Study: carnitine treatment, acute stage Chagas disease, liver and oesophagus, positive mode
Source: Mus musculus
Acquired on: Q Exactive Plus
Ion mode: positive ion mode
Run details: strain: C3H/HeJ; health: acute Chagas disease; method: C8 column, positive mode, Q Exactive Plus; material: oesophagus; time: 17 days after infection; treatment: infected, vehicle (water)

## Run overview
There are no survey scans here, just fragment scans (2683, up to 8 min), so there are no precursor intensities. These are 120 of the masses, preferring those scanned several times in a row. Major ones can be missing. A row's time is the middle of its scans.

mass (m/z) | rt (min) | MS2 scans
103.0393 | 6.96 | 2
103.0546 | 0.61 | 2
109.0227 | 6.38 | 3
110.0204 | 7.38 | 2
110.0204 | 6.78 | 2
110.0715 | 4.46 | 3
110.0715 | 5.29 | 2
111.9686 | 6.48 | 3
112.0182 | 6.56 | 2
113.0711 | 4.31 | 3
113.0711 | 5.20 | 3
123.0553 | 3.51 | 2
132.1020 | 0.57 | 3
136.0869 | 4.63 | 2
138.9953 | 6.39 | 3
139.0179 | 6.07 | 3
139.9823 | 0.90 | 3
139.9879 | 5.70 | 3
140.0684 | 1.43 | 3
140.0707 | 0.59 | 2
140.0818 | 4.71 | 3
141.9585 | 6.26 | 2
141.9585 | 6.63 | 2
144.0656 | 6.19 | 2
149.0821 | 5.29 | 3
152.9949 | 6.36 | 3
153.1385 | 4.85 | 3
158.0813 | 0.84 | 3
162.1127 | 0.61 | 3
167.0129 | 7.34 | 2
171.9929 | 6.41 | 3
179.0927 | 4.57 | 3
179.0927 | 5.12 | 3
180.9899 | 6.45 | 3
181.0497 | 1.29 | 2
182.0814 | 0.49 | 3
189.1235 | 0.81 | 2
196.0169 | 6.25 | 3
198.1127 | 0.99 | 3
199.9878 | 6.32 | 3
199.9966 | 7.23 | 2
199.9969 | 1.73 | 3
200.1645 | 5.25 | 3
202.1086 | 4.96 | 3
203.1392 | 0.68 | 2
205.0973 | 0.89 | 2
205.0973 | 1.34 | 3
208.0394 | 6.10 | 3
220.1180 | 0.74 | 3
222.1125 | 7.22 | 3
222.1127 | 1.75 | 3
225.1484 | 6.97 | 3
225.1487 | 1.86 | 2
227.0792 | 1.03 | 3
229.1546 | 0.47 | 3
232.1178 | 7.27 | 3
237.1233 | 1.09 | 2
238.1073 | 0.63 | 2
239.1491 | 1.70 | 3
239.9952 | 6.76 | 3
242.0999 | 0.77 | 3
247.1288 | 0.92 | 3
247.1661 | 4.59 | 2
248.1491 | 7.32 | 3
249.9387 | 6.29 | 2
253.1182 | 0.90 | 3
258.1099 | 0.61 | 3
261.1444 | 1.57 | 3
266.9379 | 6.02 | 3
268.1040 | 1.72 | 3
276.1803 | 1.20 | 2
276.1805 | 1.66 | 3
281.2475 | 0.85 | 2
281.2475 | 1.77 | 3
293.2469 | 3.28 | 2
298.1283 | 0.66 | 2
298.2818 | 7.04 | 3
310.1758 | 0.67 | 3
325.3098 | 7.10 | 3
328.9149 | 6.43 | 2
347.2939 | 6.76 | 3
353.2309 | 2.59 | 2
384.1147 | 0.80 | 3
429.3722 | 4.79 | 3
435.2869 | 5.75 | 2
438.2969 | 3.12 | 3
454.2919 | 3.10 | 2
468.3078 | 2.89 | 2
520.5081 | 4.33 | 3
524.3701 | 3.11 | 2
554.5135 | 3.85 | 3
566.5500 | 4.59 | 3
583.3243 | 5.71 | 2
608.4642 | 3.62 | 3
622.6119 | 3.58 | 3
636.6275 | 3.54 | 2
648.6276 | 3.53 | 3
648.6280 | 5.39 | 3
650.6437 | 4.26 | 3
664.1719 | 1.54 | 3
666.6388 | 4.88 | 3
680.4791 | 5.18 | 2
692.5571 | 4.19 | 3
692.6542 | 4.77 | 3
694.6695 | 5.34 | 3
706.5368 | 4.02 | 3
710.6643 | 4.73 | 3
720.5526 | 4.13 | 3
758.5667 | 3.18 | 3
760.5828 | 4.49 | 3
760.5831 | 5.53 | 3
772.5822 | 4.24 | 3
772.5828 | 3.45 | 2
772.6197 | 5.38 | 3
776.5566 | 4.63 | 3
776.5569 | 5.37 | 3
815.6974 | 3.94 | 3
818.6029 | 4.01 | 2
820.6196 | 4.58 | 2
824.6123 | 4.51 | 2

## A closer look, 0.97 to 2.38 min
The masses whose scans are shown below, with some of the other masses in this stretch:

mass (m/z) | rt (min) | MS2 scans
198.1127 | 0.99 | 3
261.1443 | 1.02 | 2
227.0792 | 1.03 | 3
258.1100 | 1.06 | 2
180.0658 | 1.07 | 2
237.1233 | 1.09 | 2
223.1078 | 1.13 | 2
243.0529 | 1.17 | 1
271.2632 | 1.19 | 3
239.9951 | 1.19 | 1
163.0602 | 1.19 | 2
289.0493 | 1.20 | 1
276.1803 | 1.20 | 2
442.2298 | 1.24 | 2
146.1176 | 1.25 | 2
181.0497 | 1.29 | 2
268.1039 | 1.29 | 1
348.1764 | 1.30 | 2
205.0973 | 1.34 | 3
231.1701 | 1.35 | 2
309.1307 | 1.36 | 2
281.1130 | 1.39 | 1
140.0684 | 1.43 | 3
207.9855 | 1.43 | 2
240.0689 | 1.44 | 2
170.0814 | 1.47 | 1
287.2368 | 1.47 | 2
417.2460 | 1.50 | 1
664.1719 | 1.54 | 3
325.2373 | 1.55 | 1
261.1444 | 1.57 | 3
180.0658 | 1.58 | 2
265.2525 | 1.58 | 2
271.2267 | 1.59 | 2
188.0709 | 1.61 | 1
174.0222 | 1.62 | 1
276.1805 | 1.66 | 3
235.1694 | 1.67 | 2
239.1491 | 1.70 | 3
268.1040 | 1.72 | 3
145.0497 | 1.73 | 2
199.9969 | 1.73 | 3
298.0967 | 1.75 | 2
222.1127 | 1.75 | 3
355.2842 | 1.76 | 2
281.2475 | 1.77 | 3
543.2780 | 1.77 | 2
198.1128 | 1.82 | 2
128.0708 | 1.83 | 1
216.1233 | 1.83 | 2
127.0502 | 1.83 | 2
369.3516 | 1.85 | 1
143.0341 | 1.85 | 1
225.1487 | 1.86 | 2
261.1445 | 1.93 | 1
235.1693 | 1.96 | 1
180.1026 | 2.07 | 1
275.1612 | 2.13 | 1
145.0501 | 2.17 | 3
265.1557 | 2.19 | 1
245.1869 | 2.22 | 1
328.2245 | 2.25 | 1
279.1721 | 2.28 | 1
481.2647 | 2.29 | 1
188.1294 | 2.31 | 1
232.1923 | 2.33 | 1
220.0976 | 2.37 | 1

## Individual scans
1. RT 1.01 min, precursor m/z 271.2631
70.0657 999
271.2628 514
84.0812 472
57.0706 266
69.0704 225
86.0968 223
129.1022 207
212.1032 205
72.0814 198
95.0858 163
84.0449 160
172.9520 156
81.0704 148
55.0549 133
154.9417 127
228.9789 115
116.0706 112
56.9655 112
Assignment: Low-mass fragments fit 70.0657 C4H8N+, 69.0704 C5H9+, 57.0706 C4H9+, 55.0549 C4H7+. Commonly read as 70.0657 (proline immonium), though other structures fit.

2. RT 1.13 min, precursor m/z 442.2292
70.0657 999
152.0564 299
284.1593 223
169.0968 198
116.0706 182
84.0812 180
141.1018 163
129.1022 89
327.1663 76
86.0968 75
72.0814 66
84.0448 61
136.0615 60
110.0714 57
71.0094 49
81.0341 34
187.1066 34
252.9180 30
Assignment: Ion C19H32N5O7+, likely [M+H]+ of C19H31N5O7; structure open. Likely class: Polypeptides.
Structure candidates for C19H31N5O7 [M+H]+, most likely first:
- 0.18 CC(NC(=O)C1CCCN1C(=O)C(C)NC(=O)C(N)CO)C(=O)N1CCCC1C(=O)O (in silico)
- 0.82 other
Annotated peaks:
- m/z 70.0657 C4H8N+
- m/z 72.0814 C4H10N+
- m/z 84.0448 C4H6NO+
- m/z 84.0812 C5H10N+
- m/z 86.0968 C5H12N+
- m/z 110.0714 C5H8N3+
- m/z 116.0706 C5H10NO2+
- m/z 129.1022 C6H13N2O+
- m/z 141.1018 C7H13N2O+
- m/z 169.0968 C8H13N2O2+
- m/z 327.1663 C14H23N4O5+

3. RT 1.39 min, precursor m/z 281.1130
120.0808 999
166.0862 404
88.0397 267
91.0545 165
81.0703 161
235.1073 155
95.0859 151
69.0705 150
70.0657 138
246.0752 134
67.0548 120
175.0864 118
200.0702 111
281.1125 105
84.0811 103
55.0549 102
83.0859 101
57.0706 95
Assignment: [M+H]+ of C13H16N2O5; probably Asp-Phe, NC(CC(=O)O)C(=O)NC(Cc1ccccc1)C(=O)O or a near isomer.
Annotated peaks:
- m/z 55.0549 C4H7+
- m/z 57.0706 C4H9+
- m/z 67.0548 C5H7+
- m/z 69.0705 C5H9+
- m/z 70.0657 C4H8N+
- m/z 81.0703 C6H9+
- m/z 83.0859 C6H11+
- m/z 84.0811 C5H10N+
- m/z 88.0397 C3H6NO2+
- m/z 91.0545 C7H7+
- m/z 95.0859 C7H11+
- m/z 120.0808 C8H10N+
- m/z 166.0862 C9H12NO2+
- m/z 175.0864 C10H11N2O+
- m/z 200.0702 C12H10NO2+
- m/z 235.1073 C12H15N2O3+
- m/z 281.1125 C13H17N2O5+ precursor

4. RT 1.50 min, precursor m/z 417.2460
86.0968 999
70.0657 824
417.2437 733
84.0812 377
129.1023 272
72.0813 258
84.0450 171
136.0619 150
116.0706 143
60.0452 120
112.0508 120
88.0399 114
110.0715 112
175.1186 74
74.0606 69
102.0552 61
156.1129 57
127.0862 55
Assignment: Low-mass fragments fit 156.1129 C7H14N3O+, 116.0706 C5H10NO2+, 110.0715 C5H8N3+, 102.0552 C4H8NO2+, 88.0399 C3H6NO2+, 86.0968 C5H12N+, 84.0812 C5H10N+, 84.0450 C4H6NO+, 74.0606 C3H8NO+, 72.0813 C4H10N+, 70.0657 C4H8N+, 60.0452 C2H6NO+. Commonly read as 86.0968 (leucine or isoleucine immonium), 84.0812 (lysine or pipecolate immonium), 84.0450 (glutamate or glutamine fragment), though other structures fit.

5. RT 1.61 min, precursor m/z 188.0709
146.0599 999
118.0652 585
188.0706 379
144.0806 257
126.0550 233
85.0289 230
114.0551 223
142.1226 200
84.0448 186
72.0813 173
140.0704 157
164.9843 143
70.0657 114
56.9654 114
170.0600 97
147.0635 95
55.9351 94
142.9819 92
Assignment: Ion formula C11H10NO2+; adduct and structure open. May be an in-source fragment.
Annotated peaks:
- m/z 84.0448 C4H6NO+
- m/z 85.0289 C4H5O2+
- m/z 118.0652 C8H8N+
- m/z 144.0806 C10H10N+
- m/z 146.0599 C9H8NO+
- m/z 170.0600 C11H8NO+
- m/z 188.0706 C11H10NO2+ precursor

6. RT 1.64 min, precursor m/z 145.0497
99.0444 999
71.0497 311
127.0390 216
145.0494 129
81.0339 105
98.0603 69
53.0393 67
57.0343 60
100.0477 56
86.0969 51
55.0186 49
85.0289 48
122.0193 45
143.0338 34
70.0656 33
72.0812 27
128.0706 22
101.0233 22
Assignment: Ion formula C6H9O4+; adduct and structure open.
Annotated peaks:
- m/z 53.0393 C4H5+
- m/z 55.0186 C3H3O+
- m/z 57.0343 C3H5O+
- m/z 71.0497 C4H7O+
- m/z 81.0339 C5H5O+
- m/z 85.0289 C4H5O2+
- m/z 99.0444 C5H7O2+
- m/z 127.0390 C6H7O3+
- m/z 145.0494 C6H9O4+ precursor

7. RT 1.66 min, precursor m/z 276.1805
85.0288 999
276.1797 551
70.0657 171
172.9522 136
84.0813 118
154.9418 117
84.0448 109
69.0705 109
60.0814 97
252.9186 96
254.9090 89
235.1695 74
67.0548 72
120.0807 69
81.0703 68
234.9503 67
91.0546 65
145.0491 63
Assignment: [M+H]+ of CAR 6:0;O, C13H25NO5 (rule-based lipid annotation).
Annotated peaks:
- m/z 60.0814 C3H10N+
- m/z 67.0548 C5H7+
- m/z 69.0705 C5H9+
- m/z 70.0657 C4H8N+
- m/z 81.0703 C6H9+
- m/z 84.0448 C4H6NO+
- m/z 84.0813 C5H10N+
- m/z 85.0288 C4H5O2+
- m/z 91.0546 C7H7+
- m/z 120.0807 C8H10N+
- m/z 145.0491 C6H9O4+
- m/z 276.1797 C13H26NO5+ precursor

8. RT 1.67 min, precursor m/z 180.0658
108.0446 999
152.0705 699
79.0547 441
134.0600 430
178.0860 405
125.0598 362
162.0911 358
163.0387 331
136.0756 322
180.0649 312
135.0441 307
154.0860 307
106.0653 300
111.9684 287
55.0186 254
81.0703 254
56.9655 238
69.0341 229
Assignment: Ion formula C9H10NO3+; adduct and structure open.
Annotated peaks:
- m/z 55.0186 C3H3O+
- m/z 69.0341 C4H5O+
- m/z 79.0547 C6H7+
- m/z 81.0703 C6H9+
- m/z 106.0653 C7H8N+
- m/z 108.0446 C6H6NO+
- m/z 125.0598 C7H9O2+
- m/z 134.0600 C8H8NO+
- m/z 135.0441 C8H7O2+
- m/z 136.0756 C8H10NO+
- m/z 152.0705 C8H10NO2+
- m/z 163.0387 C9H7O3+
- m/z 180.0649 C9H10NO3+ precursor

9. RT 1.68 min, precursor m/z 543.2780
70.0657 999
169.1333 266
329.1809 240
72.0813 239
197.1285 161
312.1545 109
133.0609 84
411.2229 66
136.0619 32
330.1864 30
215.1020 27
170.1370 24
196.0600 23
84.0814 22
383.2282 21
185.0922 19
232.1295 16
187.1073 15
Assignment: Ion C23H39N6O9+, likely [M+H]+ of C23H38N6O9; structure open. Likely class: Polypeptides.
Structure candidates for C23H38N6O9 [M+H]+, most likely first:
- 0.20 CC(C)C(N)C(=O)NC(CC(=O)O)C(=O)N1CCCC1C(=O)NC(C(=O)NC(CC(N)=O)C(=O)O)C(C)C (in silico)
- 0.80 other
Annotated peaks:
- m/z 70.0657 C4H8N+
- m/z 72.0813 C4H10N+
- m/z 133.0609 C4H9N2O3+
- m/z 169.1333 C9H17N2O+
- m/z 197.1285 C10H17N2O2+
- m/z 411.2229 C19H31N4O6+

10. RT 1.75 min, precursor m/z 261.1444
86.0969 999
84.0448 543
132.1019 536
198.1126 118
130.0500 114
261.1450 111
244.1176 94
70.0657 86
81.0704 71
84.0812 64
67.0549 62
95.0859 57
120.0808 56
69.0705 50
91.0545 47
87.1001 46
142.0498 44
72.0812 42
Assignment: C11H20N2O5, [M+H]+: gamma-Glutamylleucine or an isomer (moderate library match). CC(C)CC(NC(=O)CCC(N)C(=O)O)C(=O)O. Belongs to Carboxylic acids and derivatives.
Annotated peaks:
- m/z 84.0448 C4H6NO+
- m/z 86.0969 C5H12N+
- m/z 130.0500 C5H8NO3+
- m/z 132.1019 C6H14NO2+
- m/z 142.0498 C6H8NO3+
- m/z 198.1126 C10H16NO3+
- m/z 244.1176 C11H18NO5+
- m/z 261.1450 C11H21N2O5+ precursor

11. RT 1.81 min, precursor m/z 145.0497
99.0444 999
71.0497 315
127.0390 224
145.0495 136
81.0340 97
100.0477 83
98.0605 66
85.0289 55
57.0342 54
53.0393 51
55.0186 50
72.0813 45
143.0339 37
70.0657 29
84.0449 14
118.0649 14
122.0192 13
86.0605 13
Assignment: Ion formula C6H9O4+; adduct and structure open.
Annotated peaks:
- m/z 53.0393 C4H5+
- m/z 55.0186 C3H3O+
- m/z 57.0342 C3H5O+
- m/z 71.0497 C4H7O+
- m/z 81.0340 C5H5O+
- m/z 85.0289 C4H5O2+
- m/z 99.0444 C5H7O2+
- m/z 127.0390 C6H7O3+
- m/z 145.0495 C6H9O4+ precursor

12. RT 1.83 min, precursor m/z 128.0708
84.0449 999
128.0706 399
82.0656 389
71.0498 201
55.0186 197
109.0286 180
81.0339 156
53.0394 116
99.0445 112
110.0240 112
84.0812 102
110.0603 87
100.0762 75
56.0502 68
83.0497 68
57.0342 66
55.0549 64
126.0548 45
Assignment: Ion formula C6H10NO2+; adduct and structure open.
Annotated peaks:
- m/z 53.0394 C4H5+
- m/z 55.0186 C3H3O+
- m/z 55.0549 C4H7+
- m/z 56.0502 C3H6N+
- m/z 57.0342 C3H5O+
- m/z 71.0498 C4H7O+
- m/z 81.0339 C5H5O+
- m/z 82.0656 C5H8N+
- m/z 83.0497 C5H7O+
- m/z 84.0449 C4H6NO+
- m/z 84.0812 C5H10N+
- m/z 99.0445 C5H7O2+
- m/z 100.0762 C5H10NO+
- m/z 110.0603 C6H8NO+
- m/z 128.0706 C6H10NO2+ precursor

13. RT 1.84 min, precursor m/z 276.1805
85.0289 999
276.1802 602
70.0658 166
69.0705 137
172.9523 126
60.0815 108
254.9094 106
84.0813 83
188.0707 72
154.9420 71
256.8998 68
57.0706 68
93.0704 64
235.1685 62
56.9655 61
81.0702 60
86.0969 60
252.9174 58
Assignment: acylcarnitine; CAR 6:0;O; C13H25NO5; [M+H]+.
Annotated peaks:
- m/z 57.0706 C4H9+
- m/z 60.0815 C3H10N+
- m/z 69.0705 C5H9+
- m/z 70.0658 C4H8N+
- m/z 81.0702 C6H9+
- m/z 84.0813 C5H10N+
- m/z 85.0289 C4H5O2+
- m/z 86.0969 C5H12N+
- m/z 93.0704 C7H9+
- m/z 276.1802 C13H26NO5+ precursor

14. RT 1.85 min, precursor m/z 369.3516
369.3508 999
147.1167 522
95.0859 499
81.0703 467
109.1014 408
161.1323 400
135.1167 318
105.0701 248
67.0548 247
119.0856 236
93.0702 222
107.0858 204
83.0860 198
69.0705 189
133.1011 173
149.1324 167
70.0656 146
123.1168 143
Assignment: Precursor ion composition C27H45+; no structure assigned.
Annotated peaks:
- m/z 67.0548 C5H7+
- m/z 69.0705 C5H9+
- m/z 81.0703 C6H9+
- m/z 83.0860 C6H11+
- m/z 93.0702 C7H9+
- m/z 95.0859 C7H11+
- m/z 105.0701 C8H9+
- m/z 107.0858 C8H11+
- m/z 109.1014 C8H13+
- m/z 119.0856 C9H11+
- m/z 123.1168 C9H15+
- m/z 133.1011 C10H13+
- m/z 135.1167 C10H15+
- m/z 147.1167 C11H15+
- m/z 149.1324 C11H17+
- m/z 161.1323 C12H17+
- m/z 369.3508 C27H45+ precursor

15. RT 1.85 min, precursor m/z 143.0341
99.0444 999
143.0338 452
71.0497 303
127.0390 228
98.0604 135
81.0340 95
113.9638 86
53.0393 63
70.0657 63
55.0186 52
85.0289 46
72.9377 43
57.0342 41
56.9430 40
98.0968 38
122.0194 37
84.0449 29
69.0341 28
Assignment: Ion formula C6H7O4+; adduct and structure open.
Annotated peaks:
- m/z 53.0393 C4H5+
- m/z 55.0186 C3H3O+
- m/z 57.0342 C3H5O+
- m/z 71.0497 C4H7O+
- m/z 81.0340 C5H5O+
- m/z 85.0289 C4H5O2+
- m/z 99.0444 C5H7O2+
- m/z 143.0338 C6H7O4+ precursor

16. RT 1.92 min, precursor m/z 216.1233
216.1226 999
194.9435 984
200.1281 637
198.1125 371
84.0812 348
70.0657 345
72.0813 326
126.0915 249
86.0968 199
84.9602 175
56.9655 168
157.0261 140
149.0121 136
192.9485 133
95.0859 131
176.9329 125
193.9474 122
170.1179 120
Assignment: Ion formula probably C10H18NO4+.
Annotated peaks:
- m/z 70.0657 C4H8N+
- m/z 72.0813 C4H10N+
- m/z 84.0812 C5H10N+
- m/z 86.0968 C5H12N+
- m/z 95.0859 C7H11+
- m/z 126.0915 C7H12NO+
- m/z 170.1179 C9H16NO2+
- m/z 198.1125 C10H16NO3+
- m/z 216.1226 C10H18NO4+ precursor

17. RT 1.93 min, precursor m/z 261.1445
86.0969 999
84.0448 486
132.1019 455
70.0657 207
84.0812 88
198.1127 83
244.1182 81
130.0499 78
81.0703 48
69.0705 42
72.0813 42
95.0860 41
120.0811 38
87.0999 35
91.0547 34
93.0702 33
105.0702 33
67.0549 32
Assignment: Tentative: gamma-Glutamylleucine (C11H20N2O5, [M+H]+), CC(C)CC(NC(=O)CCC(N)C(=O)O)C(=O)O, or a close isomer.
Annotated peaks:
- m/z 84.0448 C4H6NO+
- m/z 86.0969 C5H12N+
- m/z 130.0499 C5H8NO3+
- m/z 132.1019 C6H14NO2+
- m/z 198.1127 C10H16NO3+
- m/z 244.1182 C11H18NO5+

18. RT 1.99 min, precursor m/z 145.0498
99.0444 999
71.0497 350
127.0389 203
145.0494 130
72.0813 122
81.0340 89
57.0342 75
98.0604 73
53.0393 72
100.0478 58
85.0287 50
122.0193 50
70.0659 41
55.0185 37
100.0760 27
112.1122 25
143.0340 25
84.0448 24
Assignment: Ion formula C6H9O4+; adduct and structure open.
Annotated peaks:
- m/z 53.0393 C4H5+
- m/z 57.0342 C3H5O+
- m/z 71.0497 C4H7O+
- m/z 81.0340 C5H5O+
- m/z 85.0287 C4H5O2+
- m/z 99.0444 C5H7O2+
- m/z 127.0389 C6H7O3+
- m/z 145.0494 C6H9O4+ precursor

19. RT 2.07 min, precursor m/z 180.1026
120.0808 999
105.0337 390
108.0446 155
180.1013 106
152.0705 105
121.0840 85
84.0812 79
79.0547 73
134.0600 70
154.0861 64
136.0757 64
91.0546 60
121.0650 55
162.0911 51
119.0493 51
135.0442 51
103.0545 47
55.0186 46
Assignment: Ion C10H14NO2+, likely [M+H]+ of C10H13NO2; structure open.
Structure candidates for C10H13NO2 [M+H]+, most likely first:
- 0.26 Methyl l-phenylalaninate, COC(=O)C(N)Cc1ccccc1
- 0.74 other
Annotated peaks:
- m/z 55.0186 C3H3O+
- m/z 79.0547 C6H7+
- m/z 84.0812 C5H10N+
- m/z 91.0546 C7H7+
- m/z 103.0545 C8H7+
- m/z 105.0337 C7H5O+
- m/z 108.0446 C6H6NO+
- m/z 119.0493 C8H7O+
- m/z 120.0808 C8H10N+
- m/z 121.0650 C8H9O+
- m/z 134.0600 C8H8NO+
- m/z 135.0442 C8H7O2+
- m/z 136.0757 C8H10NO+
- m/z 152.0705 C8H10NO2+
- m/z 154.0861 C8H12NO2+
- m/z 162.0911 C10H12NO+
- m/z 180.1013 C10H14NO2+ precursor

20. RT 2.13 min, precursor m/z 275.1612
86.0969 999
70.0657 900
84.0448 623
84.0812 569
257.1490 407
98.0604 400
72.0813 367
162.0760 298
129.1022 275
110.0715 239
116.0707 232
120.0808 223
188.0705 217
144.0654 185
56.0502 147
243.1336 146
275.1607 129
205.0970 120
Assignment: Ion C12H23N2O5+, likely [M+H]+ of C12H22N2O5; structure open. Likely class: Carboxylic acids and derivatives.
Annotated peaks:
- m/z 56.0502 C3H6N+
- m/z 70.0657 C4H8N+
- m/z 72.0813 C4H10N+
- m/z 84.0448 C4H6NO+
- m/z 84.0812 C5H10N+
- m/z 86.0969 C5H12N+
- m/z 98.0604 C5H8NO+
- m/z 116.0707 C5H10NO2+
- m/z 120.0808 C8H10N+
- m/z 129.1022 C6H13N2O+
- m/z 144.0654 C6H10NO3+
- m/z 162.0760 C6H12NO4+
- m/z 205.0970 C11H13N2O2+
- m/z 243.1336 C11H19N2O4+
- m/z 257.1490 C12H21N2O4+
- m/z 275.1607 C12H23N2O5+ precursor

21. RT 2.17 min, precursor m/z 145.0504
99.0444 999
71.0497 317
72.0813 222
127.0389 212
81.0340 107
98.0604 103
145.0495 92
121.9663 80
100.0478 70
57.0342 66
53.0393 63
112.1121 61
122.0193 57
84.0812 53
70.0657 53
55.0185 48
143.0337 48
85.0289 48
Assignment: Ion formula C6H9O4+; adduct and structure open.
Annotated peaks:
- m/z 53.0393 C4H5+
- m/z 55.0185 C3H3O+
- m/z 57.0342 C3H5O+
- m/z 71.0497 C4H7O+
- m/z 81.0340 C5H5O+
- m/z 85.0289 C4H5O2+
- m/z 99.0444 C5H7O2+
- m/z 127.0389 C6H7O3+
- m/z 145.0495 C6H9O4+ precursor

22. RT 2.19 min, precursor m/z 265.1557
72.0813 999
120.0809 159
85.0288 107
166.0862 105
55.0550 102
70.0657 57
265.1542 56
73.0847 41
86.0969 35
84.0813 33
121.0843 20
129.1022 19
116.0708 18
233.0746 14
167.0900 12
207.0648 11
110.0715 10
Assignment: Level 2: Valylphenylalanine | C14H20N2O3 | [M+H]+ | CC(C)C(N)C(=O)NC(Cc1ccccc1)C(=O)O. Class: Carboxylic acids and derivatives.
Annotated peaks:
- m/z 55.0550 C4H7+
- m/z 70.0657 C4H8N+
- m/z 72.0813 C4H10N+ valine immonium
- m/z 84.0813 C5H10N+
- m/z 86.0969 C5H12N+
- m/z 116.0708 C5H10NO2+
- m/z 120.0809 C8H10N+ phenylalanine immonium
- m/z 166.0862 C9H12NO2+ (*NC(Cc1ccccc1)C(=O)O)
- m/z 265.1542 C14H21N2O3+ precursor

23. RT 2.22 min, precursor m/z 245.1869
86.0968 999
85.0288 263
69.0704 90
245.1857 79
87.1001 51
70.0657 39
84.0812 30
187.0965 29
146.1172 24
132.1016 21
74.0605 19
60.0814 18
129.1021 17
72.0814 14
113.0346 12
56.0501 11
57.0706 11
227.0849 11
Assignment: C12H24N2O3, [M+H]+: Leucylleucine or an isomer (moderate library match). CC(C)CC(N)C(=O)NC(CC(C)C)C(=O)O The spectrum does not separate it from H-Leu-Ile-OH (CCC(C)C(NC(=O)C(N)CC(C)C)C(=O)O). (Carboxylic acids and derivatives).
Annotated peaks:
- m/z 70.0657 C4H8N+
- m/z 72.0814 C4H10N+
- m/z 84.0812 C5H10N+
- m/z 86.0968 C5H12N+
- m/z 129.1021 C6H13N2O+
- m/z 132.1016 C6H14NO2+
- m/z 245.1857 C12H25N2O3+ precursor

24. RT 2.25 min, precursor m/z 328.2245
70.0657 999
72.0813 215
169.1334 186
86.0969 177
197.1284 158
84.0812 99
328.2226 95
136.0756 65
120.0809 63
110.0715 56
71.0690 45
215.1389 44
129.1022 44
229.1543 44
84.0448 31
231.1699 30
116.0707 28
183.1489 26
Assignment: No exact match. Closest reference: H-Pro-Val-OH, CC(C)C(NC(=O)C1CCCN1)C(=O)O ([M+H]+ 215.1390), shifted by +113.0841 (+C6H11NO). Formula C16H29N3O4, [M+H]+. Suggests a leucine or isoleucine residue added. Treat the relationship as a lead only.
Annotated peaks:
- m/z 70.0657 C4H8N+
- m/z 72.0813 C4H10N+
- m/z 84.0448 C4H6NO+
- m/z 84.0812 C5H10N+
- m/z 86.0969 C5H12N+
- m/z 110.0715 C5H8N3+
- m/z 116.0707 C5H10NO2+
- m/z 129.1022 C6H13N2O+
- m/z 169.1334 C9H17N2O+
- m/z 183.1489 C10H19N2O+
- m/z 197.1284 C10H17N2O2+
- m/z 215.1389 C10H19N2O3+
- m/z 229.1543 C11H21N2O3+
- m/z 231.1699 C11H23N2O3+
- m/z 328.2226 C16H30N3O4+ precursor

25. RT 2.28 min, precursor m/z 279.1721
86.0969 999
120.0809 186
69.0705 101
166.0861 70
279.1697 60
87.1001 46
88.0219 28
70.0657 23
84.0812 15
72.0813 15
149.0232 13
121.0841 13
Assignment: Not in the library, but it fragments like H-Ile-Met-OH (CCC(C)C(N)C(=O)NC(CCSC)C(=O)O) offset by +16.0313 = +CH4. Ion C12H27N2O3S+, neutral C12H26N2O3S.
Annotated peaks:
- m/z 69.0705 C5H9+
- m/z 70.0657 C4H8N+
- m/z 72.0813 C4H10N+
- m/z 84.0812 C5H10N+
- m/z 86.0969 C5H12N+
- m/z 120.0809 C8H10N+

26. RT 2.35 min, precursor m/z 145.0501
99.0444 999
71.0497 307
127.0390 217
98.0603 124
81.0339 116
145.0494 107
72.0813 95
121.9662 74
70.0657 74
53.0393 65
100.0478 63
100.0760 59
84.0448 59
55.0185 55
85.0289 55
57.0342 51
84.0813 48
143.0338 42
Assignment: Ion formula C6H9O4+; adduct and structure open.
Annotated peaks:
- m/z 53.0393 C4H5+
- m/z 55.0185 C3H3O+
- m/z 57.0342 C3H5O+
- m/z 71.0497 C4H7O+
- m/z 81.0339 C5H5O+
- m/z 85.0289 C4H5O2+
- m/z 99.0444 C5H7O2+
- m/z 127.0390 C6H7O3+
- m/z 145.0494 C6H9O4+ precursor

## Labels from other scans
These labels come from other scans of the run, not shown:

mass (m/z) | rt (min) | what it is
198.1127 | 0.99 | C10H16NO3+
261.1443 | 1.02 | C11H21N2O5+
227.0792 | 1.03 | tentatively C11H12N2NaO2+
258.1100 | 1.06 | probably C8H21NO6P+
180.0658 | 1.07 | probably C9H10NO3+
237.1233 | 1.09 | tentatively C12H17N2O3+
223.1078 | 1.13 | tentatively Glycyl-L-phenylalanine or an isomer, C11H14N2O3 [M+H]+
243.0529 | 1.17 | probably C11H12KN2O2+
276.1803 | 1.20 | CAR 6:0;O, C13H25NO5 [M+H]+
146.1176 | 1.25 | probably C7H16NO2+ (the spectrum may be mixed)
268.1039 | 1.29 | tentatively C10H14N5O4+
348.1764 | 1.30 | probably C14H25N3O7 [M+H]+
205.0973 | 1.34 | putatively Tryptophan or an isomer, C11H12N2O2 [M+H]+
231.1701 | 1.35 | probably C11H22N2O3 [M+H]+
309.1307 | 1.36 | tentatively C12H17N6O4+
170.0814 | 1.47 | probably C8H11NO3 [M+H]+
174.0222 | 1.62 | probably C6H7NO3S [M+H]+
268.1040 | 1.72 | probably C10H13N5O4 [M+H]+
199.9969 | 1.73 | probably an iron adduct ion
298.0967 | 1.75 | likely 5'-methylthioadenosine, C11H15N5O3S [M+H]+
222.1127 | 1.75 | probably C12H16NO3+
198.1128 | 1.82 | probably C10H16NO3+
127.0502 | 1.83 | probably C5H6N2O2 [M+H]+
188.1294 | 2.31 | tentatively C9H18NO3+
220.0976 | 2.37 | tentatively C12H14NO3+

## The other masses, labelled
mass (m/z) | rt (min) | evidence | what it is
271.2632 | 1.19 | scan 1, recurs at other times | unassigned (perhaps background, or a peak's tail)
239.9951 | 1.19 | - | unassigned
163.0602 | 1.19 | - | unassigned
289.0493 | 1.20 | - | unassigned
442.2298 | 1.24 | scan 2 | probably C19H31N5O7 [M+H]+
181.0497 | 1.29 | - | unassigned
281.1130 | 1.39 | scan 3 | likely Asp-Phe or an isomer, C13H16N2O5 [M+H]+
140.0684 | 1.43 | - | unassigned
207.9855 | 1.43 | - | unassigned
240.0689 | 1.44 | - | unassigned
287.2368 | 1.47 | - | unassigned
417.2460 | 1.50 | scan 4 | unassigned
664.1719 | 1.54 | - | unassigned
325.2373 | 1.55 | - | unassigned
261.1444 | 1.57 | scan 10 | tentatively gamma-Glutamylleucine or an isomer, C11H20N2O5 [M+H]+
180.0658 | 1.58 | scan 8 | C9H10NO3+
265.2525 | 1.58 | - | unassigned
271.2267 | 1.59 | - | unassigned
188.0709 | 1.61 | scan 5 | C11H10NO2+
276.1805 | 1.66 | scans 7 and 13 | CAR 6:0;O, C13H25NO5 [M+H]+
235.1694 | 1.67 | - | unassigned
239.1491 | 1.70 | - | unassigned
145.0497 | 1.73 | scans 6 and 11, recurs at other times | C6H9O4+ (perhaps background, or a peak's tail)
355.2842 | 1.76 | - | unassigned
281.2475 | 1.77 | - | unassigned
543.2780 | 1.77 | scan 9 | probably C23H38N6O9 [M+H]+
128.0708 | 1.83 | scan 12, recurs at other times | C6H10NO2+ (perhaps background, or a peak's tail)
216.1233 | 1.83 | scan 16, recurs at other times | tentatively C10H18NO4+ (perhaps background, or a peak's tail)
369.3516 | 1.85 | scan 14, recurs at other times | C27H45+ (perhaps background, or a peak's tail)
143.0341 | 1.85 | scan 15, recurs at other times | C6H7O4+ (perhaps background, or a peak's tail)
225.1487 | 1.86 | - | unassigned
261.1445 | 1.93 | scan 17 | tentatively gamma-Glutamylleucine or an isomer, C11H20N2O5 [M+H]+
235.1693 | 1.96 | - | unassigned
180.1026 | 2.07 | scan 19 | probably C10H13NO2 [M+H]+
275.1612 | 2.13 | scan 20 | probably C12H22N2O5 [M+H]+
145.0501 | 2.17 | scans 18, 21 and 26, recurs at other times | C6H9O4+ (perhaps background, or a peak's tail)
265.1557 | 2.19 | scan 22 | putatively Valylphenylalanine, C14H20N2O3 [M+H]+
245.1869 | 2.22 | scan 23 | tentatively Leucylleucine or an isomer, C12H24N2O3 [M+H]+
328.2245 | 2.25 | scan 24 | probably C16H29N3O4 [M+H]+
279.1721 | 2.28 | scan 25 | C12H27N2O3S+
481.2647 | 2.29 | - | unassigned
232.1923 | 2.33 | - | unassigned